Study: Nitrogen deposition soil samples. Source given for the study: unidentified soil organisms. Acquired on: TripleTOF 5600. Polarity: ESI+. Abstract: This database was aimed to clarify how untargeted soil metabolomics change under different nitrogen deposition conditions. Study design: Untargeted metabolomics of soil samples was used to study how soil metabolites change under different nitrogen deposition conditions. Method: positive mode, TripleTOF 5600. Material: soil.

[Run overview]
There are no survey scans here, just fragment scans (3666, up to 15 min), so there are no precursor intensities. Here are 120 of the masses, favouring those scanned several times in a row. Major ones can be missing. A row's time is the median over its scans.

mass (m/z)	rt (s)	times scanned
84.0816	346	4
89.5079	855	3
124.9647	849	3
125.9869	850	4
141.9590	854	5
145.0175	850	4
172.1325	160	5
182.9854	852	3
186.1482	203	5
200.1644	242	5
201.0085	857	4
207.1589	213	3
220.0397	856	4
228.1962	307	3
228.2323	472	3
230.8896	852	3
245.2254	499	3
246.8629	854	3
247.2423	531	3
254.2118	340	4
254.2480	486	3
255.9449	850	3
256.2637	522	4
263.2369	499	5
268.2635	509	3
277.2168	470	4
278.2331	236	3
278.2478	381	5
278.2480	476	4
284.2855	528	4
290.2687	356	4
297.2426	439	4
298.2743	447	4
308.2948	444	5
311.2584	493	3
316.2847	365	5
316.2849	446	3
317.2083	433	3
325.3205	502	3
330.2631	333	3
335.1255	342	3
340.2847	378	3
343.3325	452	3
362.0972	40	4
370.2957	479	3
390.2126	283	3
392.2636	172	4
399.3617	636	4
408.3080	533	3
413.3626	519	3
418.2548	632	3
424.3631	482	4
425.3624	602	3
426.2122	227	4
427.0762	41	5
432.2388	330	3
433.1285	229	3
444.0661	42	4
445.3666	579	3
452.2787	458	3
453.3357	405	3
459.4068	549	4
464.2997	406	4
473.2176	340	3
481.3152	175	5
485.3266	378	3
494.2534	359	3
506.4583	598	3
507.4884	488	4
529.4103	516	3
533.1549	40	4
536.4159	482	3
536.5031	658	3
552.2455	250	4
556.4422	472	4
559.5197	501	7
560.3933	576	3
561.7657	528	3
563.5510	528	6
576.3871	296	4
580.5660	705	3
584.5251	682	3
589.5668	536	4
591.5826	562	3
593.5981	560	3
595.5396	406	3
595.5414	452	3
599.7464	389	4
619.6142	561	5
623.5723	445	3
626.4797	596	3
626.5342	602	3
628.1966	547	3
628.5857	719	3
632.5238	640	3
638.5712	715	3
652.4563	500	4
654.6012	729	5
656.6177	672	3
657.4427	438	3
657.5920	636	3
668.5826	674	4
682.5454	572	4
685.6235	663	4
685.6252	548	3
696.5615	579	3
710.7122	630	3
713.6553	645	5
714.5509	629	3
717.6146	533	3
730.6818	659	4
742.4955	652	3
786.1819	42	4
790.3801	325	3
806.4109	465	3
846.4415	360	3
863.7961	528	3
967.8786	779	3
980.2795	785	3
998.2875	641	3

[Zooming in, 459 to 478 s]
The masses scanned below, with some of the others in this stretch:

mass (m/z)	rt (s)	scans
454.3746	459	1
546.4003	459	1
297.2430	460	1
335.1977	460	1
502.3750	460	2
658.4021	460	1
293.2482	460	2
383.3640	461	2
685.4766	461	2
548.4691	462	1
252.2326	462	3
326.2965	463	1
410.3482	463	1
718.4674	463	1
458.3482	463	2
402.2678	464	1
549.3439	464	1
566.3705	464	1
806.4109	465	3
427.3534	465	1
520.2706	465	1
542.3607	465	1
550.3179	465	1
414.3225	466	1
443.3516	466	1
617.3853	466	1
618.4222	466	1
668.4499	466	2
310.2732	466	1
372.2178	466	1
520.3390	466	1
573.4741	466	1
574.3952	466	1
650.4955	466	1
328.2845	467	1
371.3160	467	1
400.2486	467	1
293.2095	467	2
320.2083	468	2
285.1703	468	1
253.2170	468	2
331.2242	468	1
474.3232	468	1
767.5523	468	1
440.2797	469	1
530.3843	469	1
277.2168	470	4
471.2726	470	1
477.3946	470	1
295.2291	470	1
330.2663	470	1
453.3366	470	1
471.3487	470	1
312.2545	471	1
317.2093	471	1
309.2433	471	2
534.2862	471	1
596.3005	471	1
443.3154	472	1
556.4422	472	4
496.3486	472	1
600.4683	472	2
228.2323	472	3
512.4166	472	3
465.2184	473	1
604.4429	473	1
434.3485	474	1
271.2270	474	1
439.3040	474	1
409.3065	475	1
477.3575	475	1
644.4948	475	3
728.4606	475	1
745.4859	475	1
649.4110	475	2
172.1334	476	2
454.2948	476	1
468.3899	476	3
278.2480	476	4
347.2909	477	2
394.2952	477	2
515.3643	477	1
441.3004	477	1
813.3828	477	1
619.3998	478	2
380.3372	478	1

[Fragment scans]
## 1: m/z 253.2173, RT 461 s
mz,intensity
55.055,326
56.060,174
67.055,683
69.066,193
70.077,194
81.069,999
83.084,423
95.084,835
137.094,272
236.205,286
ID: Likely formula C16H28O2 ([M+H]+, ion C16H29O2+). Much of the strong signal is not assigned to this ion.

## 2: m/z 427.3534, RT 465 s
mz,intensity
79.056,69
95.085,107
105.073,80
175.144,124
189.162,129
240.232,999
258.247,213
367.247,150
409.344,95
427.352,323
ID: Ion formula probably C24H47N2O4+. A better scan would help confirm this. Estimated probability 0.77.
Peaks: 95.085: C7H11+; 175.144: C8H19N2O2+; 240.232: C15H30NO+; 409.344: C24H45N2O3+ loss of H2O; 427.352: precursor

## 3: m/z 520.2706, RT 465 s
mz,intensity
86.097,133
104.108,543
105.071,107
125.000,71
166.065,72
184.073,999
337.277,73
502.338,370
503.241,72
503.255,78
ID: Small ions: 105.071 C8H9+, 104.108 C5H14NO+, 86.097 C5H12N+. Commonly read as 104.108 (choline), though other structures fit. No confident formula. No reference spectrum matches.

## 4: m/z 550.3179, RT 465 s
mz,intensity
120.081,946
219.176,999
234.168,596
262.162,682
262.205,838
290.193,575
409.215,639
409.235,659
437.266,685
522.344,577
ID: Small ions: 120.081 C8H10N+. Commonly read as 120.081 (phenylalanine immonium), though other structures fit. No confident formula. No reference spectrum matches.

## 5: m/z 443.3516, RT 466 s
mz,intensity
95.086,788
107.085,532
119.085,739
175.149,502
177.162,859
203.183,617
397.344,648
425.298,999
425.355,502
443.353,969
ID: Likely formula C29H46O3 ([M+H]+, ion C29H47O3+).

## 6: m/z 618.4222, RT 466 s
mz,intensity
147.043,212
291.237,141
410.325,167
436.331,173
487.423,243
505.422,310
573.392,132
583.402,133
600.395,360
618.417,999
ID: No confident formula. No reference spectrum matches.

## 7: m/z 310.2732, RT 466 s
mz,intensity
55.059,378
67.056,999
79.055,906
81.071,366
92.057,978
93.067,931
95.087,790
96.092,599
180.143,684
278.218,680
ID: Ion formula C19H36NO2+; adduct and structure open.

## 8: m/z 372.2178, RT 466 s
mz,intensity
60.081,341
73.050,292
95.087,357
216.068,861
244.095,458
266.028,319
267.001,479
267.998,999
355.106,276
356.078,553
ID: Small ions: 95.087 C7H11+, 60.081 C3H10N+. No confident formula. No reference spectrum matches.

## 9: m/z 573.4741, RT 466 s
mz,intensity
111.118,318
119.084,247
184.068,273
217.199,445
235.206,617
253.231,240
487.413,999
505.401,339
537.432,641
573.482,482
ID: No confident formula. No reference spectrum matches.

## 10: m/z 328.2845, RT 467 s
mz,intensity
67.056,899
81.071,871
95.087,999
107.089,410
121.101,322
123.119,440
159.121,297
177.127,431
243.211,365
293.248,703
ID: Ion formula C19H38NO3+; adduct and structure open.

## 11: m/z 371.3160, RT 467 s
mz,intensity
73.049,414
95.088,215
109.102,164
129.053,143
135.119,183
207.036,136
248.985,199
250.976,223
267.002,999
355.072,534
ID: Ion formula probably C22H43O4+. Much of the strong signal is not assigned to this ion.

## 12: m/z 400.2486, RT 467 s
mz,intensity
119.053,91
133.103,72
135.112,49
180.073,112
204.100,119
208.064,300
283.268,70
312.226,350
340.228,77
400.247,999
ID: Losses from the precursor: C2H4O2 to 340.228. Small ions: 135.112 C5H15N2O2+. No confident formula. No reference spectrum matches.

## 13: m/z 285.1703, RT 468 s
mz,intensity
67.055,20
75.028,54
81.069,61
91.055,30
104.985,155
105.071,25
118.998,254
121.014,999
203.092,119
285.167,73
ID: Candidate ion formulas, none certain: C15H25O5+ 0.64; C16H21N4O+ 0.23. If right, neutral C15H24O5, [M+H]+. Assuming C15H25O5+: assigned product ions: 203.092 C9H15O5+, 121.014 C3H5O5+, 118.998 C3H3O5+, 81.069 C6H9+. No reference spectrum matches.

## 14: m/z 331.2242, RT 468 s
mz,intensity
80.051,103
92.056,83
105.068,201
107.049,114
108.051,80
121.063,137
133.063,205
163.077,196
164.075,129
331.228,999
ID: Small ions: 80.051 C5H6N+. No confident formula. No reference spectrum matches.

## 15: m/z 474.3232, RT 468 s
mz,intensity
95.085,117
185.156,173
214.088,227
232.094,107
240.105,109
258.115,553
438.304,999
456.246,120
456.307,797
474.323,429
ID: Losses from the precursor: 2 H2O to 438.304. Small ions: 95.085 C7H11+. No confident formula. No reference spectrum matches.

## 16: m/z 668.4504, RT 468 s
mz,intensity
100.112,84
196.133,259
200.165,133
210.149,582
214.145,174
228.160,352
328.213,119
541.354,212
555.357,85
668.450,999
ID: Ion formula C35H62N3O9+; adduct and structure open. Estimated probability 1.00.
Peaks: 100.112: C6H14N+; 196.133: C11H18NO2+; 200.165: C11H22NO2+; 210.149: C12H20NO2+; 214.145: C11H20NO3+; 228.160: C12H22NO3+; 328.213: C17H30NO5+; 541.354: C33H49O6+; 555.357: C33H49NO6+•; 668.450: precursor

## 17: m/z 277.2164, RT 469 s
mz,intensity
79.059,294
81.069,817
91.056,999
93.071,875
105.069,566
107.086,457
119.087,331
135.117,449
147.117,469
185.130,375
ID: Small ions: 147.117 C11H15+, 135.117 C10H15+, 119.087 C9H11+, 107.086 C8H11+, 81.069 C6H9+. No confident formula. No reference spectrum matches.

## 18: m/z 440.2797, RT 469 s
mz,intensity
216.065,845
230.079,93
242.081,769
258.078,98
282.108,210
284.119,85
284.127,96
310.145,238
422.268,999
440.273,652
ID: Losses from the precursor: H2O to 422.268. No confident formula. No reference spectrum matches.

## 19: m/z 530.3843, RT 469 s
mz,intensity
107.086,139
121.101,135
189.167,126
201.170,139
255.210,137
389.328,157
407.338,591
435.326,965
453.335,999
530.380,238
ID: Ion formula C32H52NO5+; adduct and structure open. Estimated probability 0.96.
Peaks: 107.086: C8H11+; 121.101: C9H13+; 255.210: C19H27+; 407.338: C25H45NO3+•; 435.326: C30H43O2+; 453.335: C30H45O3+ loss of C2H7NO2; 530.380: precursor

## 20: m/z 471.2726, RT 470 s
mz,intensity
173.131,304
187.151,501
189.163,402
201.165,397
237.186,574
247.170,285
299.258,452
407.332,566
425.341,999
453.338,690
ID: Ion formula C21H44O9P+; adduct and structure open. A better scan would help confirm this.

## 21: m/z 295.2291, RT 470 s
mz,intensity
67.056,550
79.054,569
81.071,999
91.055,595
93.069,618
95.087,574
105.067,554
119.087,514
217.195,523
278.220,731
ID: Small ions: 119.087 C9H11+, 91.055 C7H7+, 81.071 C6H9+. Commonly read as 91.055 (benzyl or tropylium), though other structures fit. No confident formula. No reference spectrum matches.

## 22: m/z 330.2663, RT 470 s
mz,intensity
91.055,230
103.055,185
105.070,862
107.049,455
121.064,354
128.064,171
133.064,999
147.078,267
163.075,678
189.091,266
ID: Ion formula probably C18H36NO4+. Estimated probability 0.77.
Peaks: 91.055: C7H7+; 103.055: C8H7+; 105.070: C8H9+; 107.049: C7H7O+; 121.064: C8H9O+; 133.064: C9H9O+; 163.075: C10H11O2+

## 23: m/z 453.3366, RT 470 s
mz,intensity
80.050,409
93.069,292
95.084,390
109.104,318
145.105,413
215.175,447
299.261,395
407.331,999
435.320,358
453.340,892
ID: Ion formula C30H45O3+; adduct and structure open.

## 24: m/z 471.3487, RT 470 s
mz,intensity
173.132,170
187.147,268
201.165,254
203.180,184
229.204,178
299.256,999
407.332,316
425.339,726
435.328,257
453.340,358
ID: Likely formula C30H46O4 ([M+H]+, ion C30H47O4+). Estimated probability 0.85.
Chance of each structure: Gypsogenin, CC1(C)CCC2(C(=O)O)CCC3(C)C(=CCC4C5(C)CCC(O)C(C)(C=O)C5CCC43C)C2C1 as [M+H]+ (0.17); Lantic acid, CC1CCC2(C(=O)O)CCC3(C)C(=CCC4C56CCC(O)(OC5)C(C)(C)C6CCC43C)C2C1C as [M+H]+ (0.05); Lantanolic acid, CC1(C)CCC2(C(=O)O)CCC3(C)C(=CCC4C56CCC(O)(OC5)C(C)(C)C6CCC43C)C2C1 as [M+H]+ (0.05); CC1OC(=O)CCC2C1(C)CCC1C2(C)CCC23C(=O)OC(CC4(C)CCC(C)(C)CC42)C13C as [M+H]+ (0.04); Asiatic Acid, CC1CCC2(C(=O)O)CCC3(C)C(=CCC4C5(C)CC(O)C(O)C(C)(CO)C5CCC43C)C2C1C as [M+H-H2O]+ (0.03); none of these (0.66)
Peaks: 173.132: C13H17+; 187.147: C14H19+; 203.180: C15H23+; 299.256: C18H35O3+; 407.332: C29H43O+ loss of CH2O2 + H2O; 425.339: C29H45O2+ loss of CH2O2; 435.328: C30H43O2+ loss of 2 H2O

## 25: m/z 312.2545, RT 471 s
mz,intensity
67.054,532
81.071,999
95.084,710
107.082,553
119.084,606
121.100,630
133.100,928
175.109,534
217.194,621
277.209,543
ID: Ion formula probably C18H34NO3+.

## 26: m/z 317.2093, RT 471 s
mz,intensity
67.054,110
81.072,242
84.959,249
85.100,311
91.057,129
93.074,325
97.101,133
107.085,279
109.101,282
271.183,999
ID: Ion formula probably C18H30NaO3+. Another ion of the same compound would help confirm this.

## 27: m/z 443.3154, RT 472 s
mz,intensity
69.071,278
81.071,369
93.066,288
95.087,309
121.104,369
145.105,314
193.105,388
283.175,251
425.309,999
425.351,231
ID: Ion formula probably C28H43O4+. A better scan would help confirm this.

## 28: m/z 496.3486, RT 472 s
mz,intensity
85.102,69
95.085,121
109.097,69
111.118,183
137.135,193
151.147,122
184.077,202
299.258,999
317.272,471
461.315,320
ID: Ion formula C24H50NO9+; adduct and structure open. Estimated probability 0.98. Class: Glycerolipids.
Peaks: 85.102: C6H13+; 95.085: C7H11+; 184.077: C12H10NO+; 299.258: C18H35O3+; 317.272: C21H35NO+•

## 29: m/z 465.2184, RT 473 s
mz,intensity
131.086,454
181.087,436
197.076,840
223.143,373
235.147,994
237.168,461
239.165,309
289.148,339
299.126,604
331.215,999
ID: Small ions: 131.086 C10H11+. No confident formula. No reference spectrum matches.

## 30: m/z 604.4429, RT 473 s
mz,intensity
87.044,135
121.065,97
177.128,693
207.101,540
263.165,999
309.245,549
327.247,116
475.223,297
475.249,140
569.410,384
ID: Ion formula probably C32H62NO9+. A better scan would help confirm this. Estimated probability 0.70.
Peaks: 87.044: C4H7O2+; 121.065: C8H9O+; 177.128: C12H17O+; 207.101: C12H15O3+; 263.165: C16H23O3+; 309.245: C22H31N+•

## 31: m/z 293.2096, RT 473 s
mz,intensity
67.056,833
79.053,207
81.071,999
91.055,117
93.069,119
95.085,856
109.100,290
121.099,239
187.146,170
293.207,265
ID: Ion formula probably C16H30NaO3+. Another ion of the same compound would help confirm this. Estimated probability 0.69.
Peaks: 81.071: C6H9+; 91.055: C7H7+; 93.069: C7H9+; 95.085: C7H11+; 293.207: precursor

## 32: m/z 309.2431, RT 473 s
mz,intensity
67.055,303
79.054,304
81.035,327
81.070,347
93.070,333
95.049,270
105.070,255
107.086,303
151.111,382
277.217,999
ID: Probably FA 18:3;O methyl ester, C19H32O3, as [M+H]+. Estimated probability 0.74.
Peaks: 67.055: C5H7+; 79.054: C6H7+; 81.035: C5H5O+; 81.070: C6H9+; 93.070: C7H9+; 95.049: C6H7O+; 105.070: C8H9+; 107.086: C8H11+; 151.111: C10H15O+; 277.217: C18H29O2+ loss of CH4O

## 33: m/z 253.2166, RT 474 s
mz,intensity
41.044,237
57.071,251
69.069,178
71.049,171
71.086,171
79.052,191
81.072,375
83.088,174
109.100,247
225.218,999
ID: Ion formula C16H29O2+; adduct and structure open. A better scan would help confirm this.

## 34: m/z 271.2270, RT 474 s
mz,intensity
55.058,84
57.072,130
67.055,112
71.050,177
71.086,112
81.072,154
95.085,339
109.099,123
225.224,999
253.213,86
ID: Ion formula probably C16H31O3+. Another ion of the same compound would help confirm this.

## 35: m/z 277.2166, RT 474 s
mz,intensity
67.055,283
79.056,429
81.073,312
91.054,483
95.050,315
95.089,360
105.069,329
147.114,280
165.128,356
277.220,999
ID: Small ions: 91.054 C7H7+, 67.055 C5H7+. Commonly read as 91.054 (benzyl or tropylium), though other structures fit. No confident formula. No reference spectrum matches.

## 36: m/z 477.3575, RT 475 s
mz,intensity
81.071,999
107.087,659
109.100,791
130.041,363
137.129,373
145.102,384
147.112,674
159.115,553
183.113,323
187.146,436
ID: Ion formula probably C29H49O5+.

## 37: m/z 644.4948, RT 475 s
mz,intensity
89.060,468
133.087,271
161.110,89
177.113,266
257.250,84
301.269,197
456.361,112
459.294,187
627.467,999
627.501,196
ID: Tentatively CCCCCCCCCCCCOCCOCCOCCOCCOCCOCCOCCOCCOCCOCCO or a related isomer (C32H66O11, [M+NH4]+). Estimated probability 0.66.
Peaks: 89.060: C4H9O2+; 133.087: C6H13O3+; 177.113: C8H17O4+; 627.467: C32H67O11+ loss of NH3

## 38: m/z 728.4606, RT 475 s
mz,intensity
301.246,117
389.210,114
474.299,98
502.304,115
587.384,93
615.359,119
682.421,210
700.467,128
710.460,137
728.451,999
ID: Losses from the precursor: CO to 700.467, C2H6O to 682.421. No confident formula. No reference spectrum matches.

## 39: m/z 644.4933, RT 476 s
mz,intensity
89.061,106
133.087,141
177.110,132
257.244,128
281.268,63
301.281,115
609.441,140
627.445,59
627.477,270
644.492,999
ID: Ion formula probably C32H70NO11+.

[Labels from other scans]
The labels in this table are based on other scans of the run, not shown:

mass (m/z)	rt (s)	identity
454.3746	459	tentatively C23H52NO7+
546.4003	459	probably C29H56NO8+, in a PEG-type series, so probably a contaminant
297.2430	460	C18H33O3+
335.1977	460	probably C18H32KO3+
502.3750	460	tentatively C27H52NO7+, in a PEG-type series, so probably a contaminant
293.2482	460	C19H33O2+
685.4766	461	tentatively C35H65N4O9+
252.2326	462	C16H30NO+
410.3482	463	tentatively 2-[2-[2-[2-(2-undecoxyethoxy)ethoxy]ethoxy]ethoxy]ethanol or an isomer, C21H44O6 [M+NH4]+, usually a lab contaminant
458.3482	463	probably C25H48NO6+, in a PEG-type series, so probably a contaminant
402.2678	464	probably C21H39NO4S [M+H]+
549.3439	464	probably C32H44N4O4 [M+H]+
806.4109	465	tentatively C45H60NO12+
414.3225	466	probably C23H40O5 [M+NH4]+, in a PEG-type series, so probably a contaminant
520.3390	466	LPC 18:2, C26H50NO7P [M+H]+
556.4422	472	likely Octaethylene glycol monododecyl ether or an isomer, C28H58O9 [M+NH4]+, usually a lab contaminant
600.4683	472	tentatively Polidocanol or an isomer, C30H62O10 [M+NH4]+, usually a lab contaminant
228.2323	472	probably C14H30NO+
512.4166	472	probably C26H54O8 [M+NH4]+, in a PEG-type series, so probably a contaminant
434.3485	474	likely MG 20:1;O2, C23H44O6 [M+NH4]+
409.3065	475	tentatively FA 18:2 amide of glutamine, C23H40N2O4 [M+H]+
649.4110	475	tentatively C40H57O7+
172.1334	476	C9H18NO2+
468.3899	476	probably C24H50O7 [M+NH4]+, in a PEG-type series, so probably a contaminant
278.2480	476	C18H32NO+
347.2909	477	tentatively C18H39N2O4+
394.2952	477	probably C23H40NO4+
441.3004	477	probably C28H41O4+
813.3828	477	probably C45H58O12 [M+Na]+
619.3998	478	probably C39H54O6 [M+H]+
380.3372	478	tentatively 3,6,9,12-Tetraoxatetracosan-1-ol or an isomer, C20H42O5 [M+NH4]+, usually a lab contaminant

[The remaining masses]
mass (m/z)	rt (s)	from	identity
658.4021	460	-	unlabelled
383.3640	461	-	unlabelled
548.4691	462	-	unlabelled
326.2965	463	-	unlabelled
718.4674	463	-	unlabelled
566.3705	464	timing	probably [M+NH4]+ of the molecule that gives 549.3439 (C32H44N4O4)
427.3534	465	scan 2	tentatively C24H47N2O4+
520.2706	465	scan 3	unlabelled
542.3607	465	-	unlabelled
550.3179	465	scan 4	unlabelled
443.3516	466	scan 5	probably C29H46O3 [M+H]+
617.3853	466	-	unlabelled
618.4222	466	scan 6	unlabelled
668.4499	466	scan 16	C35H62N3O9+
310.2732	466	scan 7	probably C19H36NO2+
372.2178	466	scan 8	unlabelled
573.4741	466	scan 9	unlabelled
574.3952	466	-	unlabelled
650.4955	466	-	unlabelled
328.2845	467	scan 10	probably C19H38NO3+
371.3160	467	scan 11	tentatively C22H43O4+ (the spectrum may be mixed)
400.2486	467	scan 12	unlabelled
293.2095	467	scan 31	tentatively C16H30NaO3+
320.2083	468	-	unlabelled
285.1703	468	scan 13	unlabelled
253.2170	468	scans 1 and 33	probably C16H28O2 [M+H]+ (the spectrum may be mixed)
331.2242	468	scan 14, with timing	probably [M+Na]+ of the molecule that gives 309.2433 (likely FA 18:3;O methyl ester)
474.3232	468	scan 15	unlabelled
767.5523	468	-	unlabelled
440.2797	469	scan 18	unlabelled
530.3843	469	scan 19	C32H52NO5+
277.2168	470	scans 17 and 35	unlabelled
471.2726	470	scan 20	probably C21H44O9P+
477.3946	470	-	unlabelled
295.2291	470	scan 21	unlabelled
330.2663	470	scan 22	tentatively C18H36NO4+
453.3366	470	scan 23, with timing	probably [M+H-H2O]+ of the molecule that gives 471.3487 (C30H46O4)
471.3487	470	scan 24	probably C30H46O4 [M+H]+
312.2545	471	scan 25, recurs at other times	tentatively C18H34NO3+ (perhaps background, or a peak's tail)
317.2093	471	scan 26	tentatively C18H30NaO3+
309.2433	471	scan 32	likely FA 18:3;O methyl ester, C19H32O3 [M+H]+
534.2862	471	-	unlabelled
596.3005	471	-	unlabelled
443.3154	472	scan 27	tentatively C28H43O4+
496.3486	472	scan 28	C24H50NO9+
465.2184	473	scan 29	unlabelled
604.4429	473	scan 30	tentatively C32H62NO9+
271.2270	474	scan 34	tentatively C16H31O3+
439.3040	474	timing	probably [M+Na]+ of the molecule that gives 434.3485 (likely MG 20:1;O2)
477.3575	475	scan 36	tentatively C29H49O5+
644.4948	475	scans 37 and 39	tentatively CCCCCCCCCCCCOCCOCCOCCOCCOCCOCCOCCOCCOCCOCCO or an isomer, C32H66O11 [M+NH4]+, usually a lab contaminant
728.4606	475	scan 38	unlabelled
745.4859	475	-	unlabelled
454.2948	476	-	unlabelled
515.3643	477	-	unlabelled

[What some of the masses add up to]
- At 464 s, 2 masses probably come from one molecule, C32H44N4O4: 549.3439 [M+H]+ and 566.3705 [M+NH4]+.
- At 470 s, 2 masses probably come from one molecule, C30H46O4: 471.3487 [M+H]+ and 453.3366 [M+H-H2O]+.
- At 471 s, 2 masses probably come from one molecule, likely FA 18:3;O methyl ester (C19H32O3): 309.2433 [M+H]+ and 331.2242 [M+Na]+.
- At 474 s, 2 masses probably come from one molecule, likely MG 20:1;O2 (C23H44O6): 434.3485 [M+NH4]+ and 439.3040 [M+Na]+.